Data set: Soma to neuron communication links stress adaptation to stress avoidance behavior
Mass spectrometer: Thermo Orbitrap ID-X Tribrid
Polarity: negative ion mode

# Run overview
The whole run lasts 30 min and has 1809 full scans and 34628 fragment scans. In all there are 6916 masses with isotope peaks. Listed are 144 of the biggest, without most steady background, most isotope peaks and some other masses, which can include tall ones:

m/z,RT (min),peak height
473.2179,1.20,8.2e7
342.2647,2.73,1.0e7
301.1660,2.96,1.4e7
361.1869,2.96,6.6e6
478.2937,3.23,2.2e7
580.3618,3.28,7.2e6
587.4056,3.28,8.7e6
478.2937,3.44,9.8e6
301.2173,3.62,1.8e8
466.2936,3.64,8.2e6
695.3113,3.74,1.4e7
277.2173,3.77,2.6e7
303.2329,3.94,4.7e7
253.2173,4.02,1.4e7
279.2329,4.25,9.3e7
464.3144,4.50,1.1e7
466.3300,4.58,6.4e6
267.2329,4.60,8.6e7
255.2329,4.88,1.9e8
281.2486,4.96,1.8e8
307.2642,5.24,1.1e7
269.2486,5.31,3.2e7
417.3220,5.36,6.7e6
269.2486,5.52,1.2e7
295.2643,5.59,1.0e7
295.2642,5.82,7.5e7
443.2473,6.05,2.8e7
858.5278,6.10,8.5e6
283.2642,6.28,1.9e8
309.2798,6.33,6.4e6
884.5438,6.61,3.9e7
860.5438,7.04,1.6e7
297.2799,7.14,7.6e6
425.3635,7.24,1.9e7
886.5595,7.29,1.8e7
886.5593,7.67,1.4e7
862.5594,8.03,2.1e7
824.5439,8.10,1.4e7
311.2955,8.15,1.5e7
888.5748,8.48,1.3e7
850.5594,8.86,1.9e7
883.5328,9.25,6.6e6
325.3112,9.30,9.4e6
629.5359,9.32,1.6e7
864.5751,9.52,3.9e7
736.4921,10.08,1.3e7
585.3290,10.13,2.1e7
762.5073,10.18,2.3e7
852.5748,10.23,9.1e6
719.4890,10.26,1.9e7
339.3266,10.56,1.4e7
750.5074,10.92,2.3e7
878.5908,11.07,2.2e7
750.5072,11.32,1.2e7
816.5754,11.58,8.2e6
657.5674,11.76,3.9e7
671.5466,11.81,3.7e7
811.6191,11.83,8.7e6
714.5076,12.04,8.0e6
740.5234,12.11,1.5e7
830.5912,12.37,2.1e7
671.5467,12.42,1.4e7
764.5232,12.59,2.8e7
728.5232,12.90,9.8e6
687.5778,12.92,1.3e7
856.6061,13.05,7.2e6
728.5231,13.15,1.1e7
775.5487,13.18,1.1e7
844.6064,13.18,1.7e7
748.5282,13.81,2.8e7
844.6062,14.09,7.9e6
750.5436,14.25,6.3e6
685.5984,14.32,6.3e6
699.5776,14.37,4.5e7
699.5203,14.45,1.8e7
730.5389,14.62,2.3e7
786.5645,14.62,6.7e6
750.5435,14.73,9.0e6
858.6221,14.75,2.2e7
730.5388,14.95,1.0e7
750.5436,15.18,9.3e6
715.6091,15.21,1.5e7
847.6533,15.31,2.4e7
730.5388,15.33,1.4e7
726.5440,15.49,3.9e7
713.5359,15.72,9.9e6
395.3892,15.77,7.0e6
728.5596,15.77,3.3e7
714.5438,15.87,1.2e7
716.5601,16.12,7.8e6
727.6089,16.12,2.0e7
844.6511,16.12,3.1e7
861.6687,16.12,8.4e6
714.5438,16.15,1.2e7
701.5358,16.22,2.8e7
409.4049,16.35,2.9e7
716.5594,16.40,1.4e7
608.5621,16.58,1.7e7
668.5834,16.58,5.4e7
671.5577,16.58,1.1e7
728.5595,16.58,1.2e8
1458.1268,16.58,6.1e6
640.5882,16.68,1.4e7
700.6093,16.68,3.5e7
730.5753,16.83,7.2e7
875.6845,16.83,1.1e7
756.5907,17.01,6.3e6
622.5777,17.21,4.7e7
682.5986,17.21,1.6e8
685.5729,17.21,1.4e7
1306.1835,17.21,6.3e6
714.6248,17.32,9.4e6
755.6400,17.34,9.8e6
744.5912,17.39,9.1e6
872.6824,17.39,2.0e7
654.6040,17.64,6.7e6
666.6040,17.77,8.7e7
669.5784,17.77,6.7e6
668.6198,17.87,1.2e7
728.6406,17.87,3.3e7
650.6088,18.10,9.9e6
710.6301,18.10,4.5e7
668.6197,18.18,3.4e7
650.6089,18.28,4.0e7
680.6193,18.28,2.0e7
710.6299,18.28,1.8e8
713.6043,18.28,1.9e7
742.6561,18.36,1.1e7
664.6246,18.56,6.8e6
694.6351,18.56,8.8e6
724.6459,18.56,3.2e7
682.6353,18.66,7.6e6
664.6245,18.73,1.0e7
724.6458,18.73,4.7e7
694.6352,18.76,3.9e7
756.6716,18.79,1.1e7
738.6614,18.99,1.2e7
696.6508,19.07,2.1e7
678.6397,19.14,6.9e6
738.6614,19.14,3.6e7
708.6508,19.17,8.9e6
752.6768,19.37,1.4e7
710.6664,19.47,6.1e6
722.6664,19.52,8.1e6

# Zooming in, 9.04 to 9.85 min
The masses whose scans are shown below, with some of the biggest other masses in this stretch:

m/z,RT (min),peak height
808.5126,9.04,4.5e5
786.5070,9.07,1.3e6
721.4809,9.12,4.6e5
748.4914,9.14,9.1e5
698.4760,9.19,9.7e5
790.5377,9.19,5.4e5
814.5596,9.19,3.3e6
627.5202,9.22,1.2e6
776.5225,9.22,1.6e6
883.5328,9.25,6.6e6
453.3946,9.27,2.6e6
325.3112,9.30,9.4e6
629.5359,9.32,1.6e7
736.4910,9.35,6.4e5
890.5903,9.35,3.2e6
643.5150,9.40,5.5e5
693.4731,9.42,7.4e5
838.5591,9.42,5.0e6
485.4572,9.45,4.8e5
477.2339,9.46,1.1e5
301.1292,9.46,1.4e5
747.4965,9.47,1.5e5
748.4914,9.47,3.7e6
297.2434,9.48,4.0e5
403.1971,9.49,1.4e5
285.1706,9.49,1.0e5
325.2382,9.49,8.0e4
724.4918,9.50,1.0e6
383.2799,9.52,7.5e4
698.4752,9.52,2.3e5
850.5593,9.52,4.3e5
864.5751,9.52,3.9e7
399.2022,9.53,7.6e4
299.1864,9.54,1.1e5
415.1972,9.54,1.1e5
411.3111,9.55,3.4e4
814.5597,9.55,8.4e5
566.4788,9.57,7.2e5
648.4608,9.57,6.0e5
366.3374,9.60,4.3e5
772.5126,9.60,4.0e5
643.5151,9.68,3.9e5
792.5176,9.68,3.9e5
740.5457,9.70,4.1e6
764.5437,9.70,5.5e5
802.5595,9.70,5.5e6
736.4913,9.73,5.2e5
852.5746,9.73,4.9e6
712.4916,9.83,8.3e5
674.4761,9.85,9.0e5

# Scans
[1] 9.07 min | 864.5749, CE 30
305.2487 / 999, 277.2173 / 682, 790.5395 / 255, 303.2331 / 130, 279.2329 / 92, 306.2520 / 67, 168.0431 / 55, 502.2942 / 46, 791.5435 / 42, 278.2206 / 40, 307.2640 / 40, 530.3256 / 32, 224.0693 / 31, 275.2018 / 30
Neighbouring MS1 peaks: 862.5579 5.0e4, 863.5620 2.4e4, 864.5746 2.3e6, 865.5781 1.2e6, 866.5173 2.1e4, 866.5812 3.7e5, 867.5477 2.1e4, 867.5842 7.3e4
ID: phosphatidylcholine; PC 18:3_20:3; C46H80NO8P; [M+CH3COO]-. Chain lengths come from the fragments; sn-positions and double-bond positions are open.
Annotated peaks: 790.5395 C45H77NO8P- (loss of C3H6O2) | 502.2942 C25H45NO7P- | 307.2640 C20H35O2- | 305.2487 C20H33O2- | 303.2331 C20H31O2- | 279.2329 C18H31O2- | 277.2173 C18H29O2- | 168.0431 C4H11NO4P-

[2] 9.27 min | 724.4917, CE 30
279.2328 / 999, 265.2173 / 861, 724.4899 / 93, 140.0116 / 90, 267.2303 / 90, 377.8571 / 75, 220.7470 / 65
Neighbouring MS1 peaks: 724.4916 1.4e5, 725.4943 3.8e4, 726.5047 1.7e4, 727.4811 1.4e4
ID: phosphatidylethanolamine; PE 17:2_18:2; C40H72NO8P; [M-H]-.
Annotated peaks: 724.4899 precursor | 279.2328 C18H31O2- | 265.2173 C17H29O2- | 140.0116 C2H7NO4P-

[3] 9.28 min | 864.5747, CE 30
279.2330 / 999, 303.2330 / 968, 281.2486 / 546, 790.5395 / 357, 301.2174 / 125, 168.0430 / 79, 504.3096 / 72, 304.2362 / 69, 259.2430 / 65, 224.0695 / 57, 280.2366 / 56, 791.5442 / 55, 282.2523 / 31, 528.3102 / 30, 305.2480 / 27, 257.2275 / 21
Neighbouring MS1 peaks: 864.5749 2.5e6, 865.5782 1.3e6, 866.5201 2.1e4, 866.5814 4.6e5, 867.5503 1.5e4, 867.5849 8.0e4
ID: PC 18:2_20:4, C46H80NO8P, [M+CH3COO]-; phosphatidylcholine by its class-specific fragments. Double-bond positions are not determined.
Annotated peaks: 790.5395 C45H77NO8P- (loss of C3H6O2) | 504.3096 C25H47NO7P- | 303.2330 C20H31O2- | 301.2174 C20H29O2- | 281.2486 C18H33O2- | 279.2330 C18H31O2- | 259.2430 C19H31- | 224.0695 C7H15NO5P- | 168.0430 C4H11NO4P-

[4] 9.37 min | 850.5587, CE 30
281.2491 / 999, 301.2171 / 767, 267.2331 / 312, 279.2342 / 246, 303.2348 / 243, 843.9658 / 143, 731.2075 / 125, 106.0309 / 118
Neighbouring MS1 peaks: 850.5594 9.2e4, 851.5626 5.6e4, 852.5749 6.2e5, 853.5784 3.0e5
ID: Likely formula C46H80NO8P ([M+HCOO]-, ion C47H81NO10P-). Estimated probability 0.86. Likely class: Glycerophospholipids.
Annotated peaks: 301.2171 C20H29O2- | 281.2491 C18H33O2- | 267.2331 C17H31O2-

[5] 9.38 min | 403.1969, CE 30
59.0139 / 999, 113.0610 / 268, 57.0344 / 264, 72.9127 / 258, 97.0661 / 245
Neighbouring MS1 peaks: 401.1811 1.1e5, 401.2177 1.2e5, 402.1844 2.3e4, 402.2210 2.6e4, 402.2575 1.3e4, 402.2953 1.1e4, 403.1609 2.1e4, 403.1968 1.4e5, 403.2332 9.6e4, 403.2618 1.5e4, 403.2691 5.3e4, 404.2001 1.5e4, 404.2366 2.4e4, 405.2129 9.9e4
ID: Tentative composition C19H31O9-. Estimated probability 0.87. The spectrum may be mixed.
Annotated peaks: 113.0610 C6H9O2- | 97.0661 C6H9O- | 59.0139 C2H3O2- | 57.0344 C3H5O-

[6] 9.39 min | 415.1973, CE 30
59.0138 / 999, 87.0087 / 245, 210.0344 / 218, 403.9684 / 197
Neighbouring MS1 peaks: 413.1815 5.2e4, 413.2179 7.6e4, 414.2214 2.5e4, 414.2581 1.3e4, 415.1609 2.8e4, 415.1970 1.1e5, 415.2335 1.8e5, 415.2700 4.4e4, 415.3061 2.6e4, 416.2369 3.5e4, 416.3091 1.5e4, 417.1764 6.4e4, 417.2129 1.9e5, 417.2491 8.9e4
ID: Tentative composition C20H31O9-. A better scan would help confirm this. Estimated probability 0.83. The spectrum may be mixed.
Annotated peaks: 87.0087 C3H3O3- | 59.0138 C2H3O2-

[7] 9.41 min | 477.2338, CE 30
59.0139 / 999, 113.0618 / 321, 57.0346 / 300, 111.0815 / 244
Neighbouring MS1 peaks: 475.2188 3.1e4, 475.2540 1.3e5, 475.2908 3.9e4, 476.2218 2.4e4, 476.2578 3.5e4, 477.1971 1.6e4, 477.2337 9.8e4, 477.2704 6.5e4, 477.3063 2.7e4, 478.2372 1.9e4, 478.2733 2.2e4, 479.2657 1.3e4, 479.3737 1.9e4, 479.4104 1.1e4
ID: Tentative composition C22H37O11-. Estimated probability 0.64. The spectrum may be mixed.
Annotated peaks: 113.0618 C6H9O2- | 111.0815 C7H11O- | 59.0139 C2H3O2- | 57.0346 C3H5O-

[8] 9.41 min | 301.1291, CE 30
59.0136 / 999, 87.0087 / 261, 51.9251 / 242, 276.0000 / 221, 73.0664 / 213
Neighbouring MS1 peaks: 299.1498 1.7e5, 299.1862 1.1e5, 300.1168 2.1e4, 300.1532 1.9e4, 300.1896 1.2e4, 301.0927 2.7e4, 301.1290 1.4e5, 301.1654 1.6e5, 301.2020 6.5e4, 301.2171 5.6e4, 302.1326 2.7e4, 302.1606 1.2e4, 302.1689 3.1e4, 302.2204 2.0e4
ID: Tentative composition C14H21O7-. Estimated probability 0.88. The spectrum may be mixed.
Annotated peaks: 87.0087 C3H3O3- | 73.0664 C4H9O- | 59.0136 C2H3O2-

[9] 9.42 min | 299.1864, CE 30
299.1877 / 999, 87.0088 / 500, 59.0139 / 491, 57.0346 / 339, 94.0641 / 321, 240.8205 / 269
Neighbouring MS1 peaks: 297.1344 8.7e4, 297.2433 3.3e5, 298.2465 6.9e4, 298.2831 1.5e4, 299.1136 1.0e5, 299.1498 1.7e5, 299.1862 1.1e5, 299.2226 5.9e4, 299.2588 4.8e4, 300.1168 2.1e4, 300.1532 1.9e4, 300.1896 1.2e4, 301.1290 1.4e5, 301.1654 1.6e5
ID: Tentative composition C16H27O5-. Estimated probability 0.67. The spectrum may be mixed.
Annotated peaks: 299.1877 precursor | 87.0088 C3H3O3- | 59.0139 C2H3O2- | 57.0346 C3H5O-

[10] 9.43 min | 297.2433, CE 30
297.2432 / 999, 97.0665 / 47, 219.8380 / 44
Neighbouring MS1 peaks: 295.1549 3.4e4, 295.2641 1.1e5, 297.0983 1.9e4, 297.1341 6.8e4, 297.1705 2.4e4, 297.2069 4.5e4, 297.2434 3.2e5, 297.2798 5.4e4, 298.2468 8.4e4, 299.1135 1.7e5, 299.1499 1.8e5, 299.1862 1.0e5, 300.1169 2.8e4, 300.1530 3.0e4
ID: Tentative composition C18H33O3-. A better scan would help confirm this. Estimated probability 0.72.
Annotated peaks: 297.2432 precursor | 97.0665 C6H9O-

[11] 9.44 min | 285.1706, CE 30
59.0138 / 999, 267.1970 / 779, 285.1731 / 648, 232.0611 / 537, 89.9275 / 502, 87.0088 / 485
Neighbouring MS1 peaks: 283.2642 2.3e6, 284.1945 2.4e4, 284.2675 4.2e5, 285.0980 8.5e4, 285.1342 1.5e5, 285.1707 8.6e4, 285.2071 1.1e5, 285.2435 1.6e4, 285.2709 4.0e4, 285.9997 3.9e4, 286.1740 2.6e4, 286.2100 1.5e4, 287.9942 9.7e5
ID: The ion is C15H25O5-. A better scan would help confirm this. The spectrum may be mixed.

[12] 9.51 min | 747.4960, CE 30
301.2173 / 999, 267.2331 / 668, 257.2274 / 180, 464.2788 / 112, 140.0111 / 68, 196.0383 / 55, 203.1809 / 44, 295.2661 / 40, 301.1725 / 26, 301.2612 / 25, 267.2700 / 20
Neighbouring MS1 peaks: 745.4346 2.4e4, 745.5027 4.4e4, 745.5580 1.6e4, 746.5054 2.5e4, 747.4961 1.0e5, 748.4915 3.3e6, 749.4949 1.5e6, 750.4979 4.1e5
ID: Likely formula C43H73O8P ([M-H]-, ion C43H72O8P-). Estimated probability 0.95.
Annotated peaks: 301.2173 C20H29O2- | 267.2331 C17H31O2- | 257.2274 C19H29- | 203.1809 C15H23-
Ranked candidates for C43H73O8P [M-H]-: 0.07 CCC=CCC=CCC=CCC=CCC=CCCCC(=O)OC(COC(=O)CCCCCCCC=CCCCCCCCCC)COP(=O)(O)OC | 0.06 CCC=CCC=CCC=CCC=CCC=CCCCC(=O)OC(COC(=O)CCCCCCCC=CCCCCCCCC)COP(=O)(O)OCC | 0.03 CCC=CCC=CCC=CCC=CCC=CCCCC(=O)OC(COC(=O)CCCCCCCC=CCCCCCCC)COP(=O)(O)OCCC (in silico) | 0.84 not listed

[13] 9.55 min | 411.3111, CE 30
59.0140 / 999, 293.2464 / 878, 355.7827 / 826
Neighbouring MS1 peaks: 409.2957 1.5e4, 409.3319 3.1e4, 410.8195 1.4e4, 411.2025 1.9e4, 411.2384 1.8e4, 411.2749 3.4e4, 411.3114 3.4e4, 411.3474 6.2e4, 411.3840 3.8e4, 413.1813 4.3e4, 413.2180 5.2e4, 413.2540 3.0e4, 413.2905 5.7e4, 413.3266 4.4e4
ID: Tentative composition C24H43O5-. The spectrum may be mixed.

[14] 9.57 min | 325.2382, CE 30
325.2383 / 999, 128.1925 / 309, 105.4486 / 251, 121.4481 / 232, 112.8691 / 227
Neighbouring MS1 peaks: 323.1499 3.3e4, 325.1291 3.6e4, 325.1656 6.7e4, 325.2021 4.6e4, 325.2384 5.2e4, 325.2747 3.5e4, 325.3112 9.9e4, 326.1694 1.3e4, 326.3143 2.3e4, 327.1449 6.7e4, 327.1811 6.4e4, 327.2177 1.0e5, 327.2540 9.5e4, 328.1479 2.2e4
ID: The ion is C19H33O4-. A better scan would help confirm this. The spectrum may be mixed.

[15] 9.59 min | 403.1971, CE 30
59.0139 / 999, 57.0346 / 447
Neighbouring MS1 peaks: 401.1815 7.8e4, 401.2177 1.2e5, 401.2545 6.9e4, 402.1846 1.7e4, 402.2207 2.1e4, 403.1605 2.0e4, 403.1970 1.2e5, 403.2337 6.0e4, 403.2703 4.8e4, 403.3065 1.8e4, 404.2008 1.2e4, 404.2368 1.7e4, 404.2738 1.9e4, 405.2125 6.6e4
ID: The ion is C19H31O9-. A better scan would help confirm this. Estimated probability 0.94. The spectrum may be mixed.
Annotated peaks: 59.0139 C2H3O2- | 57.0346 C3H5O-

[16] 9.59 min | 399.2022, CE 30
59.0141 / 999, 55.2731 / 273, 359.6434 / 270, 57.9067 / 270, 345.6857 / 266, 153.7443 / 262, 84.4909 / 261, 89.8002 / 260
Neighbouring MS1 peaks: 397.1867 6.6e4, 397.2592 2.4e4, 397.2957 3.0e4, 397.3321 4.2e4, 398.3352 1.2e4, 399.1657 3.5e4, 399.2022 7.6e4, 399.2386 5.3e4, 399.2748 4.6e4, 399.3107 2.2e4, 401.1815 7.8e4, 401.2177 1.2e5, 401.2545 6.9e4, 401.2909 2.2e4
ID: Tentative composition C20H31O8-. Much of the strong signal is not assigned to this ion. The spectrum may be mixed.

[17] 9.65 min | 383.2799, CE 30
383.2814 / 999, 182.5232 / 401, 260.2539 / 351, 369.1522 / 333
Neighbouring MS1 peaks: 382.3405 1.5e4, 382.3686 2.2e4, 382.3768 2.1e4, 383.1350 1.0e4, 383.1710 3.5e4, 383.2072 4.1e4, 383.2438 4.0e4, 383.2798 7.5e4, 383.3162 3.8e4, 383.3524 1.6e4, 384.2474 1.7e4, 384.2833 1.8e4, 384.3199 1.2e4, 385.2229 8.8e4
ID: The ion is C22H39O5-. A better scan would help confirm this. Much of the strong signal is not assigned to this ion. The spectrum may be mixed.

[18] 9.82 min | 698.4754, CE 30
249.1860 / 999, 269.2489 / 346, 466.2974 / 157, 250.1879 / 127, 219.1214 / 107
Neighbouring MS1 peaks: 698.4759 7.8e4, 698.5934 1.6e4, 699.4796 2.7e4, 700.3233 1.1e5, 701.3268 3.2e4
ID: Tentative composition C38H69NO8P-.
Annotated peaks: 269.2489 C17H33O2- | 249.1860 C16H25O2-

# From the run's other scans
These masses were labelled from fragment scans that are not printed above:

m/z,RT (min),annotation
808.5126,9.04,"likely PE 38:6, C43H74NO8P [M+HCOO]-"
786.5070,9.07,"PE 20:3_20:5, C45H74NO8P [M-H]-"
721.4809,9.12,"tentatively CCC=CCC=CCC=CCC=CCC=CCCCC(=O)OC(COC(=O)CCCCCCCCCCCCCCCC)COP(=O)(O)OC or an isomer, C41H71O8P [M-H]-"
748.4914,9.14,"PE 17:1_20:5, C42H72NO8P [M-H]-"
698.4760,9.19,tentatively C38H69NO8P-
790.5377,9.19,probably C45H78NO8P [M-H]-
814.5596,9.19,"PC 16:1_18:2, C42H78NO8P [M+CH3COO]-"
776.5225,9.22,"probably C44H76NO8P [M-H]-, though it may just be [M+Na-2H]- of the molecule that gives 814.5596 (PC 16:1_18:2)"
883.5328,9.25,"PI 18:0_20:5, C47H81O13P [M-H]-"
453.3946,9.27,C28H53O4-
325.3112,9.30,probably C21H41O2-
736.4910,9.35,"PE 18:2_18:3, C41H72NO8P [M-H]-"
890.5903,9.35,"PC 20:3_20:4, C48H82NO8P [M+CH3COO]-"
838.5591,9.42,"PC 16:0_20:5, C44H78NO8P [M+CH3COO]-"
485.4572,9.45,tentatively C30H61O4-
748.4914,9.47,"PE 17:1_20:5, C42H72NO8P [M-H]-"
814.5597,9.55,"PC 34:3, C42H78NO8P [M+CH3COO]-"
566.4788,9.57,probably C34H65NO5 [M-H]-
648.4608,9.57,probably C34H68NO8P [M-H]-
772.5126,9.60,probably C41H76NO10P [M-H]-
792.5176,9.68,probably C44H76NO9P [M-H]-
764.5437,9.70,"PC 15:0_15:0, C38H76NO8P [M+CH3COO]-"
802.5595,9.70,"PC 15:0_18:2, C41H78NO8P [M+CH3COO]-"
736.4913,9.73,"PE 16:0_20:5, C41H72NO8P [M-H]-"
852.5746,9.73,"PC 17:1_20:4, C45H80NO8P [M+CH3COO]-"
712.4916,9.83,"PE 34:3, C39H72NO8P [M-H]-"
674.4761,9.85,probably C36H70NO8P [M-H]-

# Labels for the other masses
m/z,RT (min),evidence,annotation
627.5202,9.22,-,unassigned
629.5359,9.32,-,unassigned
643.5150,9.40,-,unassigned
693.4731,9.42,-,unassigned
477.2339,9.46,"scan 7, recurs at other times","tentatively C22H37O11- (the spectrum may be mixed) (perhaps background, or a peak's tail)"
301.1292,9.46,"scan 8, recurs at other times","tentatively C14H21O7- (the spectrum may be mixed) (perhaps background, or a peak's tail)"
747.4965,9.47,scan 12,probably C43H73O8P [M-H]-
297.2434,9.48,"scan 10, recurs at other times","tentatively C18H33O3- (perhaps background, or a peak's tail)"
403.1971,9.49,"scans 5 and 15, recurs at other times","tentatively C19H31O9- (the spectrum may be mixed) (perhaps background, or a peak's tail)"
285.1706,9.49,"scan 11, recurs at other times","probably C15H25O5- (the spectrum may be mixed) (perhaps background, or a peak's tail)"
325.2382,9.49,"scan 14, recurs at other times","probably C19H33O4- (the spectrum may be mixed) (perhaps background, or a peak's tail)"
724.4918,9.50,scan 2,"PE 17:2_18:2, C40H72NO8P [M-H]-"
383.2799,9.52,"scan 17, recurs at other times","probably C22H39O5- (the spectrum may be mixed) (perhaps background, or a peak's tail)"
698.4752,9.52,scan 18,tentatively C38H69NO8P-
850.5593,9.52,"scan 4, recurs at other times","probably C46H80NO8P [M+HCOO]- (perhaps background, or a peak's tail)"
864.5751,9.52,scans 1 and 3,"PC 18:3_20:3, C46H80NO8P [M+CH3COO]-"
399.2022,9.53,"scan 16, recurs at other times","tentatively C20H31O8- (the spectrum may be mixed) (perhaps background, or a peak's tail)"
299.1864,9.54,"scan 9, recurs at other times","tentatively C16H27O5- (the spectrum may be mixed) (perhaps background, or a peak's tail)"
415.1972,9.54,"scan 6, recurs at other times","tentatively C20H31O9- (the spectrum may be mixed) (perhaps background, or a peak's tail)"
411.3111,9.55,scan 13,tentatively C24H43O5- (the spectrum may be mixed)
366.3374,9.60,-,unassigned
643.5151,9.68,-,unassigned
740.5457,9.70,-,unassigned